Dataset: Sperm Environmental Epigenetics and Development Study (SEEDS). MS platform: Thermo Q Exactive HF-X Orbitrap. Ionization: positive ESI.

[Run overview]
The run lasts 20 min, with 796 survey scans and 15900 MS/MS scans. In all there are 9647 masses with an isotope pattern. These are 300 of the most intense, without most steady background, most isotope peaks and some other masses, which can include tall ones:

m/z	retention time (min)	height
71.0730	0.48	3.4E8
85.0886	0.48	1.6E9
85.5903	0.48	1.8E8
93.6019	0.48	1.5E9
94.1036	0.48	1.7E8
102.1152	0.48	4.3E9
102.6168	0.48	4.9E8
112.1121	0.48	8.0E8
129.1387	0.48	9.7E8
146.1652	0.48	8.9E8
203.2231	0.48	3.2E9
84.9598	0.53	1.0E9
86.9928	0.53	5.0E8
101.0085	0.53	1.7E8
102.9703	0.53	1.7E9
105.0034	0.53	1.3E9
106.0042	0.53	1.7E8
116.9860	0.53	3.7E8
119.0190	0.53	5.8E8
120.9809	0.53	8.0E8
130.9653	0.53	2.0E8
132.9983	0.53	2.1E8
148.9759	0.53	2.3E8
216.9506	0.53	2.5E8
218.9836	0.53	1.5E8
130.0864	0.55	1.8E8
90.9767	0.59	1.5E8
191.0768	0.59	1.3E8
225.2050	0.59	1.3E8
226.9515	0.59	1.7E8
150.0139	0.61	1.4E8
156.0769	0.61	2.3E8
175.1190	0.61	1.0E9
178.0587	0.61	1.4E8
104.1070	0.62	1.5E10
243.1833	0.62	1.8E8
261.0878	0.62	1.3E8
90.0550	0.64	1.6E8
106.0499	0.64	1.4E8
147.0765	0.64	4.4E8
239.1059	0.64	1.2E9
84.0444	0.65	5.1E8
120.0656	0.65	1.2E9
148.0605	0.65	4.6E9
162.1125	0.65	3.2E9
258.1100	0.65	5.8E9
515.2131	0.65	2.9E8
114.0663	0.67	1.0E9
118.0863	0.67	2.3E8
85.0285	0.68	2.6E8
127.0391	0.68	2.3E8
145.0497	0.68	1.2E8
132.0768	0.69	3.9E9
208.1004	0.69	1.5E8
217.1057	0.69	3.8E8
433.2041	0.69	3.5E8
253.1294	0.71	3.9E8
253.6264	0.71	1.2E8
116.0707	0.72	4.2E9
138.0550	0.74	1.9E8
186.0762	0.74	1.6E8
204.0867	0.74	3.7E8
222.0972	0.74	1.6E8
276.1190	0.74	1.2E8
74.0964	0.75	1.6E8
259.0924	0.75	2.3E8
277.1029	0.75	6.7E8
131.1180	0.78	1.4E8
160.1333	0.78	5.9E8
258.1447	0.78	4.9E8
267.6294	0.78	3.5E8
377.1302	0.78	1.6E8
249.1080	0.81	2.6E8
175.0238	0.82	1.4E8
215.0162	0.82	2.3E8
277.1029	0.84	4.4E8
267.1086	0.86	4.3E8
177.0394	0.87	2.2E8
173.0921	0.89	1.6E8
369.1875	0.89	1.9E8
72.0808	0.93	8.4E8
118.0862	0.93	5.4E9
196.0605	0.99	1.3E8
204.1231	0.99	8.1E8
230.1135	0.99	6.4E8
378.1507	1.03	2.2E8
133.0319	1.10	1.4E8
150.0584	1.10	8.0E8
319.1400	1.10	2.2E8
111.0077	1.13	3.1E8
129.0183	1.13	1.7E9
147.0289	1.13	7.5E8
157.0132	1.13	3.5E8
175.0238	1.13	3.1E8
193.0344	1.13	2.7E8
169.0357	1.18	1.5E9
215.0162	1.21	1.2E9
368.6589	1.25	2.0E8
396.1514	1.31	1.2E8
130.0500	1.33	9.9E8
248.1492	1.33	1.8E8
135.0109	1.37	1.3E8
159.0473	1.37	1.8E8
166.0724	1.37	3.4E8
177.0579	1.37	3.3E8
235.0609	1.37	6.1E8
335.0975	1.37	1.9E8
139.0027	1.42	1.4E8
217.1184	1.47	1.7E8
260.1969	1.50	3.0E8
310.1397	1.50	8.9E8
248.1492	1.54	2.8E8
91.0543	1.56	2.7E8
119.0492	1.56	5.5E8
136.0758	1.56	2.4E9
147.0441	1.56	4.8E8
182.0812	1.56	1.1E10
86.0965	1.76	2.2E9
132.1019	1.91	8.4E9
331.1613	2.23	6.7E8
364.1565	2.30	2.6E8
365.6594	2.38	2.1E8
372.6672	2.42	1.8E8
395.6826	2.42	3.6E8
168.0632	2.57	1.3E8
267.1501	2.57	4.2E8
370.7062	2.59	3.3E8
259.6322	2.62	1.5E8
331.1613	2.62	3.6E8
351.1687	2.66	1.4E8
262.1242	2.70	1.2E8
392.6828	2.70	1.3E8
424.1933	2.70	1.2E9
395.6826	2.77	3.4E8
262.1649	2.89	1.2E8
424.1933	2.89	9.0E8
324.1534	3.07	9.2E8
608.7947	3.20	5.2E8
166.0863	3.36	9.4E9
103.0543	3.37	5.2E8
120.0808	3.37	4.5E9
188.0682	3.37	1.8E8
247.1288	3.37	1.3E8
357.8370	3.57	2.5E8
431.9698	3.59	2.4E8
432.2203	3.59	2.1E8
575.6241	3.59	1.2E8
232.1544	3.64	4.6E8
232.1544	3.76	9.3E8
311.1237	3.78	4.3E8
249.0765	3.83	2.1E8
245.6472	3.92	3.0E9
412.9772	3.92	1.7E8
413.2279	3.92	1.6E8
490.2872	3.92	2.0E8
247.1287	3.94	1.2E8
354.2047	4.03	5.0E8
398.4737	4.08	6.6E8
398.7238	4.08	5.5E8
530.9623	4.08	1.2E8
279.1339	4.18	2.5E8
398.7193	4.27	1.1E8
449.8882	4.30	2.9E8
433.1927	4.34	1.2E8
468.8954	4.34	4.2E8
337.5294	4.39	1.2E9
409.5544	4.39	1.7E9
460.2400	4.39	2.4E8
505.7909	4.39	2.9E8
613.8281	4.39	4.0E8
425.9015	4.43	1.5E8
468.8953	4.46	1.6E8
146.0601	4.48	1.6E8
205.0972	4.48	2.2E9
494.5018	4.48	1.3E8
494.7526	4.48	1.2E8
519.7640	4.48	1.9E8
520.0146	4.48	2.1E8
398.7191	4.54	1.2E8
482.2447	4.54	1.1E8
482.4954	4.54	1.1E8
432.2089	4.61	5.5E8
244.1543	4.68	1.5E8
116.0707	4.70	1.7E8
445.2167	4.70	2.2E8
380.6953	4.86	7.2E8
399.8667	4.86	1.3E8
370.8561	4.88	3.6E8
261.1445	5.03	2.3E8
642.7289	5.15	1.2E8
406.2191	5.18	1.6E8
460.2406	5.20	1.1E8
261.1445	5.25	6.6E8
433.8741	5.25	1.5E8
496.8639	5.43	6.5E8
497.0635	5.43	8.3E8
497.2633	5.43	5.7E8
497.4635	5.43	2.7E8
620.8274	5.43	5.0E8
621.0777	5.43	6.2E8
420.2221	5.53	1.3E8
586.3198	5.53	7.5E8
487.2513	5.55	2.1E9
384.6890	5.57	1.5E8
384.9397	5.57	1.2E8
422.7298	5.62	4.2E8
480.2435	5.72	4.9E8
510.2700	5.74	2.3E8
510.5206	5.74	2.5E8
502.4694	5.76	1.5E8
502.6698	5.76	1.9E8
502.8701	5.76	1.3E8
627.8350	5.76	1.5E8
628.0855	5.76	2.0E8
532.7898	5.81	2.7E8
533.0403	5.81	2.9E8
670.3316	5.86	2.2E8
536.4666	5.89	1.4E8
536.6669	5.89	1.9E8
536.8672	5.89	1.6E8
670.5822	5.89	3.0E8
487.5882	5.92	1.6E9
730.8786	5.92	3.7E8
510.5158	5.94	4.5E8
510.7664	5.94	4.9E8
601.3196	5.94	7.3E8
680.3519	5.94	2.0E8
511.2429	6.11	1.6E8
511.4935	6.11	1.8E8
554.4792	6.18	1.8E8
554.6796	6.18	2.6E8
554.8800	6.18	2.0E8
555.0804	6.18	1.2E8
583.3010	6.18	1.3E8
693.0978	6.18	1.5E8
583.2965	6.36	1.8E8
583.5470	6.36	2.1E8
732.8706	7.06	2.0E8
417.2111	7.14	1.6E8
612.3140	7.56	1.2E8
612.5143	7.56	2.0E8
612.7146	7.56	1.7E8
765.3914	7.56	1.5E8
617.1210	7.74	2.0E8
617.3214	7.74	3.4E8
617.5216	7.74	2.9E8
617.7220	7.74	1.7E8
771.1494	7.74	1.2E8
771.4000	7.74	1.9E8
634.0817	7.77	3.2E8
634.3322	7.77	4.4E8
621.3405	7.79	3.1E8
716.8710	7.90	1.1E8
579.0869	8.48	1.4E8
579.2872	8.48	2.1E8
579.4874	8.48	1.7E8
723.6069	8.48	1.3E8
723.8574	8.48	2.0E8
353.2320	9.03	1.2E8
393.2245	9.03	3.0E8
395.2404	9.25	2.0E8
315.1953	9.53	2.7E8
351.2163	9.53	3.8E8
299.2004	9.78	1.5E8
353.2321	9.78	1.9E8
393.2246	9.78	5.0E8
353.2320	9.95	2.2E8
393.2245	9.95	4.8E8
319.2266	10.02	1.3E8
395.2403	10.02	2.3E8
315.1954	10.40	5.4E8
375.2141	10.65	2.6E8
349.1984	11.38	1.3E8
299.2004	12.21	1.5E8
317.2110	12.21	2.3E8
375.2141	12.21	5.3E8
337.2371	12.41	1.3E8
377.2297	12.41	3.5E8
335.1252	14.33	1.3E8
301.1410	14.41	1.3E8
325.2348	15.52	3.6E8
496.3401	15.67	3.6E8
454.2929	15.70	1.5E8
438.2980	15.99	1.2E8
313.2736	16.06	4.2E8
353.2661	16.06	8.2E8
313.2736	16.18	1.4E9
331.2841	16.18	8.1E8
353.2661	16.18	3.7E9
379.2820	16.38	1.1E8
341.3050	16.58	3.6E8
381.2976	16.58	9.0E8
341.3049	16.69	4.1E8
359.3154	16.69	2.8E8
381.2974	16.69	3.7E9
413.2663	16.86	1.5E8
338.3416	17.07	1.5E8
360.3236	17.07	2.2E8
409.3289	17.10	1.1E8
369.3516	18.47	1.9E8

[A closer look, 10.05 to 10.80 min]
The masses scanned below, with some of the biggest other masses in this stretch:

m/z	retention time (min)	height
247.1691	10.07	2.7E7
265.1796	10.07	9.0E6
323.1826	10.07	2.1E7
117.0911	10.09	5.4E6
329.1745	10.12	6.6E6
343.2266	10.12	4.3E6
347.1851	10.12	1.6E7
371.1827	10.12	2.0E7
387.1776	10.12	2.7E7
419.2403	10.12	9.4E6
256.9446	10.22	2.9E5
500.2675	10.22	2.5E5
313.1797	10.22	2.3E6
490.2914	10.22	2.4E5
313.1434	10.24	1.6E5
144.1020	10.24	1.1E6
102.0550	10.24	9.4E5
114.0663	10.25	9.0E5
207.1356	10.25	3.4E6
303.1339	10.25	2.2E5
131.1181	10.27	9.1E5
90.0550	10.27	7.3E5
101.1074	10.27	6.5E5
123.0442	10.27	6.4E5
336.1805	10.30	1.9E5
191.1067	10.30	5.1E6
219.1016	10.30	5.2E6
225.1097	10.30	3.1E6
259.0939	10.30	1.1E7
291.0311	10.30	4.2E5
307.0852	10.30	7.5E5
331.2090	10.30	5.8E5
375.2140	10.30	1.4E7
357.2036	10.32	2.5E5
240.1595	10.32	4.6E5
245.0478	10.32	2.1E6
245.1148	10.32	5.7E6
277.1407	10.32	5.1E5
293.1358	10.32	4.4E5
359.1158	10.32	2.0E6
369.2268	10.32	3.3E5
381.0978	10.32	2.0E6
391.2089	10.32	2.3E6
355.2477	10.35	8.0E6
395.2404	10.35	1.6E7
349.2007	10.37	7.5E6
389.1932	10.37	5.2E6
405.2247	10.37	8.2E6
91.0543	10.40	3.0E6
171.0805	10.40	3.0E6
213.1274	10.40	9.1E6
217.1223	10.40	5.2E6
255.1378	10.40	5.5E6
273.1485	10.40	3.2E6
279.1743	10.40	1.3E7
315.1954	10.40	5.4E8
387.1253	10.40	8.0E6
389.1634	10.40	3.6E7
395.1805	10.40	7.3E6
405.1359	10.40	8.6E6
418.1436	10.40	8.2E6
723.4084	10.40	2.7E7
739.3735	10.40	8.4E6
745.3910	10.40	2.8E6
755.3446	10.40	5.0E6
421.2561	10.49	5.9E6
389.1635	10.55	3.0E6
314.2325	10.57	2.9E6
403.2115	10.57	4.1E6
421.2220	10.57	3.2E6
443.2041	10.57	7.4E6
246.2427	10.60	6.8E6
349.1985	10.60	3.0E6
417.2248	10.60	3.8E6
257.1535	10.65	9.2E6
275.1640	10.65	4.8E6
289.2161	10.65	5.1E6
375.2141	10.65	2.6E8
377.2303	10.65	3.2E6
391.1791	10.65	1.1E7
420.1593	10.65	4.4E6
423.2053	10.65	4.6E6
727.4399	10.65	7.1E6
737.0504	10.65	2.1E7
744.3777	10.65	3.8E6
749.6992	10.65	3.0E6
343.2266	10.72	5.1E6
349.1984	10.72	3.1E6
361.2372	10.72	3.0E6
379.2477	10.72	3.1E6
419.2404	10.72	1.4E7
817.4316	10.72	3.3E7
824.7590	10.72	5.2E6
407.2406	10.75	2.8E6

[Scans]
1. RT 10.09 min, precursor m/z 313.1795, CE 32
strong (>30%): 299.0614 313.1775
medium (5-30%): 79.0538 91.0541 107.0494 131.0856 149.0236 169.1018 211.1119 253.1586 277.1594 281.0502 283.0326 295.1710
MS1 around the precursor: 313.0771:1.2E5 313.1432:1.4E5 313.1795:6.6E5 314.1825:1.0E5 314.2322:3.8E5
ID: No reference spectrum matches. Formula: undetermined. Losses from the precursor: 2 H2O to 277.1594, C2H4O2 to 253.1586. Small ions: 169.1018 C13H13+, 131.0856 C10H11+, 107.0494 C7H7O+, 91.0541 C7H7+, 79.0538 C6H7+. Possible markers: 91.0541 (benzyl or tropylium).

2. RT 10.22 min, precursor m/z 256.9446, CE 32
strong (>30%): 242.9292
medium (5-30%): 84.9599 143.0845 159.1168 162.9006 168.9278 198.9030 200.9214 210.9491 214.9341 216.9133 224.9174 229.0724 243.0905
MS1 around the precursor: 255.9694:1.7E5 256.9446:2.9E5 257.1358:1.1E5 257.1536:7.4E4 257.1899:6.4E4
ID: Reads as inorganic or metal-containing ion. The spectrum may be mixed.

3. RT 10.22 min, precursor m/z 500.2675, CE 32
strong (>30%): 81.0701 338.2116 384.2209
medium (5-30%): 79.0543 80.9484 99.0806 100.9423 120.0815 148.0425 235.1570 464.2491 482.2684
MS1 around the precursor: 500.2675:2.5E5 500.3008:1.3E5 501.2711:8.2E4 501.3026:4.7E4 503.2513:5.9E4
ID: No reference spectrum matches. Formula: undetermined. Small ions: 99.0806 C6H11O+, 81.0701 C6H9+, 79.0543 C6H7+.

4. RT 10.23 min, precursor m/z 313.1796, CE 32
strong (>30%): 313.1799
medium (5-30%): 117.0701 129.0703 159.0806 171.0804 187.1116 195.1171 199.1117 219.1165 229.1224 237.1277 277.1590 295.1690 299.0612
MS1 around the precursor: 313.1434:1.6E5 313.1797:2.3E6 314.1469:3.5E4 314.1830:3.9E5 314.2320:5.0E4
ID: Composition C20H25O3+; not identified further.
Peak assignments: 313.1799 precursor | 295.1690 C20H23O2+ loss of H2O | 277.1590 C20H21O+ loss of 2 H2O | 237.1277 C17H17O+ loss of C3H8O2 | 229.1224 C15H17O2+ loss of C5H8O | 219.1165 C17H15+ | 199.1117 C14H15O+ | 195.1171 C15H15+ | 187.1116 C13H15O+ | 171.0804 C12H11O+ | 159.0806 C11H11O+ | 129.0703 C10H9+ | 117.0701 C9H9+

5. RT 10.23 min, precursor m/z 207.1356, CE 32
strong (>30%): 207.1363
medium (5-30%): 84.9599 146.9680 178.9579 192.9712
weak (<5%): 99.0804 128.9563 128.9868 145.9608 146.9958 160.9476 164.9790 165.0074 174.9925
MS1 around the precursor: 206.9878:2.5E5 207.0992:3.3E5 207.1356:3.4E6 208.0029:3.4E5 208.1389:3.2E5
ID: Best ion formula, uncertain: C11H20NaO2+. Another ion of the same compound would help confirm this.

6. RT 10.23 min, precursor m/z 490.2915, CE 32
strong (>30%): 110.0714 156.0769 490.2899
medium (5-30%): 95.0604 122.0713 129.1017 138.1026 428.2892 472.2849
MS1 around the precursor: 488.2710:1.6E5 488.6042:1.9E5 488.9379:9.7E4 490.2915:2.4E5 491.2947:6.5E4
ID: Composition C26H40N3O6+; not identified further.
Structure candidates for C26H39N3O6 [M+H]+, most likely first: O=C(CCCCCCC1C(=O)C=CC1C=CC(O)CCCCCO)NC(Cc1cnc[nH]1)C(=O)O (in silico) 0.13 | CCCCCC(O)C=CC1C(=O)CC(=O)C1CCCCCCC(=O)NC(Cc1cnc[nH]1)C(=O)O (in silico) 0.05 | CCCCCC(O)C=CC1C2CC(OO2)C1CC=CCCCC(=O)NC(Cc1cnc[nH]1)C(=O)O (in silico) 0.03 | something else 0.79
Peak assignments: 490.2899 precursor | 156.0769 C6H10N3O2+ | 138.1026 C7H12N3+ | 129.1017 C6H13N2O+ | 122.0713 C6H8N3+ | 110.0714 C5H8N3+ | 95.0604 C5H7N2+

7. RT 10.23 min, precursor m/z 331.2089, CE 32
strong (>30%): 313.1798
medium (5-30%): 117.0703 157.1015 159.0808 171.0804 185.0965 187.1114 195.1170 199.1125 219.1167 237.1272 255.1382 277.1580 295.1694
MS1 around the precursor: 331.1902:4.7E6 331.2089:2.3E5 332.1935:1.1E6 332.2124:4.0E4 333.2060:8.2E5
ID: Probably not a sample metabolite as such: calcium adduct ion, CaC15H35N2OS+. The spectrum may be mixed.

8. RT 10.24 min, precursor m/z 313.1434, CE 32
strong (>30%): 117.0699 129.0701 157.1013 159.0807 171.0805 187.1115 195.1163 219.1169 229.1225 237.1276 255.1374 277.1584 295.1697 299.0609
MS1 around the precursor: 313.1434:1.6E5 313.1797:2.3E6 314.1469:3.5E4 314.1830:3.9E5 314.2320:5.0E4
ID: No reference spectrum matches. Formula: undetermined. Small ions: 157.1013 C12H13+, 129.0701 C10H9+, 117.0699 C9H9+. The spectrum may be mixed.

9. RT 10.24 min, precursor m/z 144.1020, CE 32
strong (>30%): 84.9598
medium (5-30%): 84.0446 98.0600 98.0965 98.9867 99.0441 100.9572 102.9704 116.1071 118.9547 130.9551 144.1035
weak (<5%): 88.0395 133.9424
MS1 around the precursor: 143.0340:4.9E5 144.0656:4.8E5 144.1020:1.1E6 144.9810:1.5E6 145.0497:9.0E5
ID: Composition C7H14NO2+; not identified further. Much of the strong signal is not assigned to this ion.

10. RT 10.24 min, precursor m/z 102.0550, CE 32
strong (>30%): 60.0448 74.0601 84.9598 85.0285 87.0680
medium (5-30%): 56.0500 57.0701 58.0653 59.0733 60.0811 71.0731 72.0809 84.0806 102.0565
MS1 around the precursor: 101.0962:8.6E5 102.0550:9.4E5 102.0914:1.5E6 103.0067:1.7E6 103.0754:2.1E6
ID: C4H8NO2+; most likely C4H7NO2 as [M+H]+. No structure assigned. The spectrum may be mixed.

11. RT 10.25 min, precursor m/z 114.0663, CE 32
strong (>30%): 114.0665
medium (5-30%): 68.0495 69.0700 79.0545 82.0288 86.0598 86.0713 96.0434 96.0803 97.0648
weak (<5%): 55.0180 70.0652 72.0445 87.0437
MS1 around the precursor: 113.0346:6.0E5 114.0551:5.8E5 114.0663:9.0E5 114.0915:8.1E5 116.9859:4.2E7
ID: Composition C4H8N3O+; not identified further. The spectrum may be mixed.

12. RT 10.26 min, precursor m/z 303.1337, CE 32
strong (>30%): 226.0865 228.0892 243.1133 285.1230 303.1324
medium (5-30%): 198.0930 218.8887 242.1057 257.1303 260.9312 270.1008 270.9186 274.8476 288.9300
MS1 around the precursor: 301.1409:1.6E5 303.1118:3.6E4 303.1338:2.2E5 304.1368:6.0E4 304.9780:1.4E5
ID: C16H19N2O4+; most likely C16H18N2O4 as [M+H]+. No structure assigned.
Structure candidates for C16H18N2O4 [M+H]+, most likely first: C=CC1=C(C)C(=CC2=C(C)C(CCC(=O)O)C(=O)N2)NC1=O 0.07 | C=CC1=C(C)C(=O)NC1=CC1=C(C)C(CCC(=O)O)C(=O)N1 0.05 | something else 0.88
Peak assignments: 303.1324 precursor | 285.1230 C16H17N2O3+ loss of H2O | 243.1133 C14H15N2O2+ loss of C2H4O2 | 242.1057 C14H14N2O2+• | 228.0892 C13H12N2O2+• | 226.0865 C14H12NO2+ loss of C2H7NO2

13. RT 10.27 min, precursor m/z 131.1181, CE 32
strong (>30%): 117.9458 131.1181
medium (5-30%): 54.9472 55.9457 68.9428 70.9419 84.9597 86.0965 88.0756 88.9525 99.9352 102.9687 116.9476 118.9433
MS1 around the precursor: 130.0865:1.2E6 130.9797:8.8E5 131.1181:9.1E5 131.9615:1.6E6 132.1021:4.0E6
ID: Reads as inorganic or metal-containing ion. The spectrum may be mixed.

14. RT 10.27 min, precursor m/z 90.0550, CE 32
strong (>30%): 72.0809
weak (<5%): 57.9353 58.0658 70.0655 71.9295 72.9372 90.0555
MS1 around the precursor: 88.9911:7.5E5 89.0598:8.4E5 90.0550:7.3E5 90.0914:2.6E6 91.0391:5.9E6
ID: Best ion formula, uncertain: C3H8NO2+. Much of the strong signal is not assigned to this ion. The spectrum may be mixed.

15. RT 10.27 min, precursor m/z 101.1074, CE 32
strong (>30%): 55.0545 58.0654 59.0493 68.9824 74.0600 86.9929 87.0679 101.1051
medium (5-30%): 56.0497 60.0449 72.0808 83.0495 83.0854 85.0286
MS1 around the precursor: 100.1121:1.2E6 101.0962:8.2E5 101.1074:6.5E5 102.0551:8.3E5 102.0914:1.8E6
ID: Composition C5H13N2+; not identified further. Another ion of the same compound would help confirm this. Much of the strong signal is not assigned to this ion. The spectrum may be mixed.

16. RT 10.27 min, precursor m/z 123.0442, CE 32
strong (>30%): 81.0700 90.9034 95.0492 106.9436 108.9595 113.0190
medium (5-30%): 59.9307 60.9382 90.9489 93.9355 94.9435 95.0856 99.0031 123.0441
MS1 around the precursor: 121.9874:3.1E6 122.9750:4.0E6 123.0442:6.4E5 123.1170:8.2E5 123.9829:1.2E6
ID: Best ion formula, uncertain: C7H7O2+. Possibly formed in the source. Much of the strong signal is not assigned to this ion. The spectrum may be mixed.

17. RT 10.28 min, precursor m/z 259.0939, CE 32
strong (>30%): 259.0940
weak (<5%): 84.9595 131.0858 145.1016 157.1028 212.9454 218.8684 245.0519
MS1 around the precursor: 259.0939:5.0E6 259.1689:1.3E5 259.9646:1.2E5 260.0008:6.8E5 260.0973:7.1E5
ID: Composition C13H16NaO4+; not identified further. Another ion of the same compound would help confirm this.

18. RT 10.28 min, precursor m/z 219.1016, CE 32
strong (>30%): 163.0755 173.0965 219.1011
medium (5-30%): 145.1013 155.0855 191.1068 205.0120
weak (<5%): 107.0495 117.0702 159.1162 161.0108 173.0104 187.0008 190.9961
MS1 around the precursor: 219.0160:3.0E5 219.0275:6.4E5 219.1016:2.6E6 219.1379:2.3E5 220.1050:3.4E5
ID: Composition C13H15O3+; not identified further.
Peak assignments: 219.1011 precursor | 191.1068 C12H15O2+ loss of CO | 173.0965 C12H13O+ loss of CH2O2 | 163.0755 C10H11O2+ loss of C3H4O | 155.0855 C12H11+ loss of CH2O2 + H2O | 145.1013 C11H13+ loss of C2H2O3 | 117.0702 C9H9+ | 107.0495 C7H7O+

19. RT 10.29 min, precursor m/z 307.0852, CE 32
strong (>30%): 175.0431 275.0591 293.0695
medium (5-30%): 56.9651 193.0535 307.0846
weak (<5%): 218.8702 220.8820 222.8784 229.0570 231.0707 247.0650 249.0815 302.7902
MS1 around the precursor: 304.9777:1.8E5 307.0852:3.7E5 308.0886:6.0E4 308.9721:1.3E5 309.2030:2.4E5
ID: Probably not a sample metabolite as such: calcium adduct ion, CaC14H19O5+.

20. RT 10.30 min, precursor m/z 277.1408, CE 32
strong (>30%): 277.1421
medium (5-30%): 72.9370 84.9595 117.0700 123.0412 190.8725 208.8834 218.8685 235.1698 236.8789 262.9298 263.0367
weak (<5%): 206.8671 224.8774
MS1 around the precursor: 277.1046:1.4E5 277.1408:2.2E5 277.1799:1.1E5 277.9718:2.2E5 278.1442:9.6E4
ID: Reads as inorganic or metal-containing ion. The spectrum may be mixed.

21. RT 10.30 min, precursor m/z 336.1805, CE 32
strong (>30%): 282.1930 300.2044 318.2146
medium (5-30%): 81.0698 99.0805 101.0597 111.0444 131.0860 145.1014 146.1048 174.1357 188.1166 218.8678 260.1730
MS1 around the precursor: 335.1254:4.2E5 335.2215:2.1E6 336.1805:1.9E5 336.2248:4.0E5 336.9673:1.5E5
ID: Composition C18H26NO5+; not identified further. Possibly formed in the source. Much of the strong signal is not assigned to this ion. The spectrum may be mixed.

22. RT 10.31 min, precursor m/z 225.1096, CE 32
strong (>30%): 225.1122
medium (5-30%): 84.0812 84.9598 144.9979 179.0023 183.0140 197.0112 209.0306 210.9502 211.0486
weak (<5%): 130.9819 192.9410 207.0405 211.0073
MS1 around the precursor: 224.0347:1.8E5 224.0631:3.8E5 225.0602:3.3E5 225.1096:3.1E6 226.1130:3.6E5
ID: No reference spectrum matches. Formula: undetermined. Small ions: 84.0812 C5H10N+. Possible markers: 84.0812 (lysine or pipecolate immonium).

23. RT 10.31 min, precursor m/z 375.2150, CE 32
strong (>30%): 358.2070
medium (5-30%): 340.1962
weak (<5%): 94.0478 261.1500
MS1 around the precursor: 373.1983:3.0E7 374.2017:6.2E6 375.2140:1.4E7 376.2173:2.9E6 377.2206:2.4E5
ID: Composition C20H32NaO5+; not identified further. A better scan would help confirm this. Much of the strong signal is not assigned to this ion.

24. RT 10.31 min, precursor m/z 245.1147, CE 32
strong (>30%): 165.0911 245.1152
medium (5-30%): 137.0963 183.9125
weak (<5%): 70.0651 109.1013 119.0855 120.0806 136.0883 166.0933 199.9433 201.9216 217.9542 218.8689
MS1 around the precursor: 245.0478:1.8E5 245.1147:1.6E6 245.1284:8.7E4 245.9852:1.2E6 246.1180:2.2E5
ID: Best ion formula, uncertain: C13H18NaO3+. Another ion of the same compound would help confirm this.
Peak assignments: 245.1152 precursor | 165.0911 C10H13O2+ loss of C3H5NaO | 137.0963 C9H13O+

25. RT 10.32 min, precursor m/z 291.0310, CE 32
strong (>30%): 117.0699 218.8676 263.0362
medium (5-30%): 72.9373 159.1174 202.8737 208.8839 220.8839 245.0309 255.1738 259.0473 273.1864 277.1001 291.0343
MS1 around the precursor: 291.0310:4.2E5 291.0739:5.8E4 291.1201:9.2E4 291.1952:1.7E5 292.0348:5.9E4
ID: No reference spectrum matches. Formula: undetermined. Losses from the precursor: CO to 263.0362. Small ions: 117.0699 C9H9+.

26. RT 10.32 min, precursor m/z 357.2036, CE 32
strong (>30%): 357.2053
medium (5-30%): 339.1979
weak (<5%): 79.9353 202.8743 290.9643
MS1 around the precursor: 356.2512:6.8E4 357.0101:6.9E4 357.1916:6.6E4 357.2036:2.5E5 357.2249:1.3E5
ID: Composition C20H30NaO4+; not identified further. Another ion of the same compound would help confirm this. The spectrum may be mixed.

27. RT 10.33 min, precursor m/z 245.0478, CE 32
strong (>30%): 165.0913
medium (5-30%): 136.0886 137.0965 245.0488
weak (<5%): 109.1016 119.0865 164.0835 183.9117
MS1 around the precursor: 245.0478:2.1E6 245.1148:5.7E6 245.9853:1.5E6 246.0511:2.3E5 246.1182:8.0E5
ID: Best ion formula, uncertain: C10H13O5S+. The spectrum may be mixed.
Structure candidates for C10H12O5S [M+H]+, most likely first: Cc1cc(OS(=O)(=O)O)c(C)c(C)c1C=O (in silico) 0.14 | something else 0.86
Peak assignments: 245.0488 precursor | 165.0913 C10H13O2+ loss of SO3 | 137.0965 C9H13O+

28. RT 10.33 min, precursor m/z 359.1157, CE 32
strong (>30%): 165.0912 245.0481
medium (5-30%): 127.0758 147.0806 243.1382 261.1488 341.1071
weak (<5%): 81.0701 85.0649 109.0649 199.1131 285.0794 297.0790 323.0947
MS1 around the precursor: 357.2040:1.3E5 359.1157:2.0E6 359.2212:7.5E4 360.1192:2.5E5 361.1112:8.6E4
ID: [M+H]+ of C16H22O7S; best candidate, uncertain: Cc1c(C)c2c(c(C)c1OS(=O)(=O)O)CCC(C)(CCC(=O)O)O2.
Structure candidates for C16H22O7S [M+H]+, most likely first: Cc1c(C)c2c(c(C)c1OS(=O)(=O)O)CCC(C)(CCC(=O)O)O2 0.60 | Cc1c(C)c(OS(=O)(=O)O)c(C)c(CCC2(C)CCC(=O)O2)c1O 0.08 | something else 0.32
Peak assignments: 261.1488 C16H21O3+ loss of H2O4S | 245.0481 C10H13O5S+ | 165.0912 C10H13O2+ | 147.0806 C10H11O+ | 127.0758 C7H11O2+

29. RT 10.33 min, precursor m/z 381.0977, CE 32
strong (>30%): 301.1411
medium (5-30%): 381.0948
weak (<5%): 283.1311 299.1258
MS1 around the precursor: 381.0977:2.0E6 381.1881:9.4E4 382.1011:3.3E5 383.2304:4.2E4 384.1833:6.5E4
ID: Comes out with scan 28, and the two masses fit one molecule, C16H22O7S, as [M+H]+ there and [M+Na]+ here. That would make the ion C16H22NaO7S+.
Structure candidates for C16H22O7S [M+Na]+, most likely first: Cc1c(C)c2c(c(C)c1OS(=O)(=O)O)CCC(C)(CCC(=O)O)O2 0.07 | Cc1c(C)c(OS(=O)(=O)O)c(C)c(CCC2(C)CCC(=O)O2)c1O 0.04 | something else 0.89
Peak assignments: 381.0948 precursor | 301.1411 C16H22NaO4+ loss of SO3

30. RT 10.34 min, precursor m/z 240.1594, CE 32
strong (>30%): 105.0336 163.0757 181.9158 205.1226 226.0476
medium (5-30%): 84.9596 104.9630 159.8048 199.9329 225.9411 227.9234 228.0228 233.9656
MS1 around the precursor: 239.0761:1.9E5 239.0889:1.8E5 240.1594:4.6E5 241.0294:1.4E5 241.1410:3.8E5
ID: Best ion formula, uncertain: C13H22NO3+.

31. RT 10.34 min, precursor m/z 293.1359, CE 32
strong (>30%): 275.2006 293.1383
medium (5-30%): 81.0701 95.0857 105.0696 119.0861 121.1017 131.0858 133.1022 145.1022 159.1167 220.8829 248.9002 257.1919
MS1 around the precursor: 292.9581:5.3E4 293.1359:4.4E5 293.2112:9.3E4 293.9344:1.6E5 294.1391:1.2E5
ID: Reads as inorganic or metal-containing ion. A better scan would help confirm this.

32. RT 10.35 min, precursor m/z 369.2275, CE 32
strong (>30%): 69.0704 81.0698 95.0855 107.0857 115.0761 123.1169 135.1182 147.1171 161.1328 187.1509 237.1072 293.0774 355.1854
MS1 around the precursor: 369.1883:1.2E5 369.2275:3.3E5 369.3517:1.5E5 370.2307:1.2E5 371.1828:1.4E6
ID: Best ion formula, uncertain: C20H33O6+.
Peak assignments: 161.1328 C12H17+ | 147.1171 C11H15+ | 123.1169 C9H15+ | 115.0761 C6H11O2+ | 107.0857 C8H11+ | 95.0855 C7H11+ | 81.0698 C6H9+ | 69.0704 C5H9+

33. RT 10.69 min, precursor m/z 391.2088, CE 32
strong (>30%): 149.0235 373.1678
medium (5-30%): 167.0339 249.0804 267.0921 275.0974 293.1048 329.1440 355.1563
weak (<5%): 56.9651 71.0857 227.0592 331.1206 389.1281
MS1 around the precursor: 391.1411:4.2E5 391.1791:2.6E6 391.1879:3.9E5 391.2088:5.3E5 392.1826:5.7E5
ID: Best ion formula, uncertain: C20H32NaO6+. A better scan would help confirm this. The spectrum may be mixed.

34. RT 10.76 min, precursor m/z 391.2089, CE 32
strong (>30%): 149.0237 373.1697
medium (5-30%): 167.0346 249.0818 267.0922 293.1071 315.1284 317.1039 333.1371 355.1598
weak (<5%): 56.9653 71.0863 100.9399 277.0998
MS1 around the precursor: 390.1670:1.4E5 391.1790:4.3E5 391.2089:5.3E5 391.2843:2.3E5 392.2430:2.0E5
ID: Best ion formula, uncertain: C20H32NaO6+. A better scan would help confirm this. The spectrum may be mixed.

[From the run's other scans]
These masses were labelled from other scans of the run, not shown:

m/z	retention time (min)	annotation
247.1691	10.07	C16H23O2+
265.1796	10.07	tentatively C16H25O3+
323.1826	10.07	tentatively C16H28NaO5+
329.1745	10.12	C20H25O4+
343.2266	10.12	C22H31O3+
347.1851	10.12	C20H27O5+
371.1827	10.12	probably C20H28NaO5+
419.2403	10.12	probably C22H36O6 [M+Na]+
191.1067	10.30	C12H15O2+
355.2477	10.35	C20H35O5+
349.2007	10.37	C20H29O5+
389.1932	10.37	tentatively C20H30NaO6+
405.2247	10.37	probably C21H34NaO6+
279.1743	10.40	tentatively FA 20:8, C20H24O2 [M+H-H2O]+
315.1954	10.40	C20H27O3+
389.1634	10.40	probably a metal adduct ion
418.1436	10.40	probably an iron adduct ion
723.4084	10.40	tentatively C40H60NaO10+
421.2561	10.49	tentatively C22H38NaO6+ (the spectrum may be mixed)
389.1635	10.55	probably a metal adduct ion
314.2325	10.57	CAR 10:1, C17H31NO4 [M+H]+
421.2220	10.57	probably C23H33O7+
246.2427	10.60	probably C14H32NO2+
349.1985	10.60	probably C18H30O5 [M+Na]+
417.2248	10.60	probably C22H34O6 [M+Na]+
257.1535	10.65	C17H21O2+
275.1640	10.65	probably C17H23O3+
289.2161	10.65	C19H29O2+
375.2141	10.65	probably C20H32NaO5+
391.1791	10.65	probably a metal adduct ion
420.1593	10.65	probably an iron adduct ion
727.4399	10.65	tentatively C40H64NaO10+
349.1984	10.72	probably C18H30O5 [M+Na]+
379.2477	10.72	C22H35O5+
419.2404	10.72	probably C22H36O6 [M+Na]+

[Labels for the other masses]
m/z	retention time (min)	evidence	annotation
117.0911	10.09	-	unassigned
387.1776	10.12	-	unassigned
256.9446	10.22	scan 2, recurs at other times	probably an inorganic or metal-containing ion (perhaps background, or a peak's tail)
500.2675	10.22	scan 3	unassigned
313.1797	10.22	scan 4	C20H25O3+
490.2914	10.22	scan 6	C26H40N3O6+
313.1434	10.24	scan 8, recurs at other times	unassigned (perhaps background, or a peak's tail)
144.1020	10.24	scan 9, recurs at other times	probably C7H14NO2+ (the spectrum may be mixed) (perhaps background, or a peak's tail)
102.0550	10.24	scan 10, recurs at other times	probably C4H7NO2 [M+H]+ (the spectrum may be mixed) (perhaps background, or a peak's tail)
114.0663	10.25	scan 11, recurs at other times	probably C4H8N3O+ (the spectrum may be mixed) (perhaps background, or a peak's tail)
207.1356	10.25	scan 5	tentatively C11H20NaO2+
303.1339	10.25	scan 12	probably C16H18N2O4 [M+H]+
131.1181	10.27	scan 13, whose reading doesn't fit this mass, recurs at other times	unassigned (perhaps background, or a peak's tail)
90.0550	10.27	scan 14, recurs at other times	tentatively C3H8NO2+ (the spectrum may be mixed) (perhaps background, or a peak's tail)
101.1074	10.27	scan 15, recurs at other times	probably C5H13N2+ (the spectrum may be mixed) (perhaps background, or a peak's tail)
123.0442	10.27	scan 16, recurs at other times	tentatively C7H7O2+ (the spectrum may be mixed) (perhaps background, or a peak's tail)
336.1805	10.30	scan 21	probably C18H26NO5+ (the spectrum may be mixed)
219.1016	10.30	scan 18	C13H15O3+
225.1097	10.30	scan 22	unassigned
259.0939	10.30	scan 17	probably C13H16NaO4+
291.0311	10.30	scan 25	unassigned
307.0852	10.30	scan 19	probably a calcium adduct ion
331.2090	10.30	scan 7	probably a calcium adduct ion
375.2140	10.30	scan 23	probably C20H32NaO5+ (the spectrum may be mixed)
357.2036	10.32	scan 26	probably C20H30NaO4+ (the spectrum may be mixed)
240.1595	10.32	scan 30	tentatively C13H22NO3+
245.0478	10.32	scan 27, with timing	C10H13O5S+, probably an in-source fragment of the molecule that gives 359.1158 (C16H22O7S)
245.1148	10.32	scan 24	tentatively C13H18NaO3+
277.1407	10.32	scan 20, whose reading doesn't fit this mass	unassigned
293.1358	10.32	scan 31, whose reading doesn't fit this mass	unassigned
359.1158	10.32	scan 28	tentatively Cc1c(C)c2c(c(C)c1OS(=O)(=O)O)CCC(C)(CCC(=O)O)O2, C16H22O7S [M+H]+
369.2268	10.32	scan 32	tentatively C20H33O6+
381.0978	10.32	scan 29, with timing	probably [M+Na]+ of the molecule that gives 359.1158 (C16H22O7S)
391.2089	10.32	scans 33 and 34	tentatively C20H32NaO6+ (the spectrum may be mixed)
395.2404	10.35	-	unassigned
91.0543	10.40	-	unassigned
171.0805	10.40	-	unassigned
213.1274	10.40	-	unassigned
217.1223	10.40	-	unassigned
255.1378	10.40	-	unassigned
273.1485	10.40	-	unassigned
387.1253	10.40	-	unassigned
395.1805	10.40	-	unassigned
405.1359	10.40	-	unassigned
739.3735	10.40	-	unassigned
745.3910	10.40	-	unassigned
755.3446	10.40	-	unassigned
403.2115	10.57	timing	probably [M+H-H2O]+ of the molecule that gives 421.2220 (C23H32O7)
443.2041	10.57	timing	probably [M+Na]+ of the molecule that gives 421.2220 (C23H32O7)
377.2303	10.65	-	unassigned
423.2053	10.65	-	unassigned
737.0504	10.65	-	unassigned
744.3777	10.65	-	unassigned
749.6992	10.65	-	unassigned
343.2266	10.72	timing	probably [M+H-2H2O]+ of the molecule that gives 379.2477 (C22H34O5)
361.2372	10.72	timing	probably [M+H-H2O]+ of the molecule that gives 379.2477 (C22H34O5)
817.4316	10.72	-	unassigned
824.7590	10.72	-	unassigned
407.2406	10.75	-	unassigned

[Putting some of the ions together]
- At 10.32 min, 3 masses probably come from one molecule, tentatively Cc1c(C)c2c(c(C)c1OS(=O)(=O)O)CCC(C)(CCC(=O)O)O2 (C16H22O7S): 359.1158 [M+H]+, 381.0978 [M+Na]+ and 245.0478 fragment.
- At 10.57 min, 3 masses probably come from one molecule, C23H32O7: 421.2220 [M+H]+, 443.2041 [M+Na]+ and 403.2115 [M+H-H2O]+.
- At 10.72 min, 3 masses probably come from one molecule, C22H34O5: 379.2477 [M+H]+, 361.2372 [M+H-H2O]+ and 343.2266 [M+H-2H2O]+.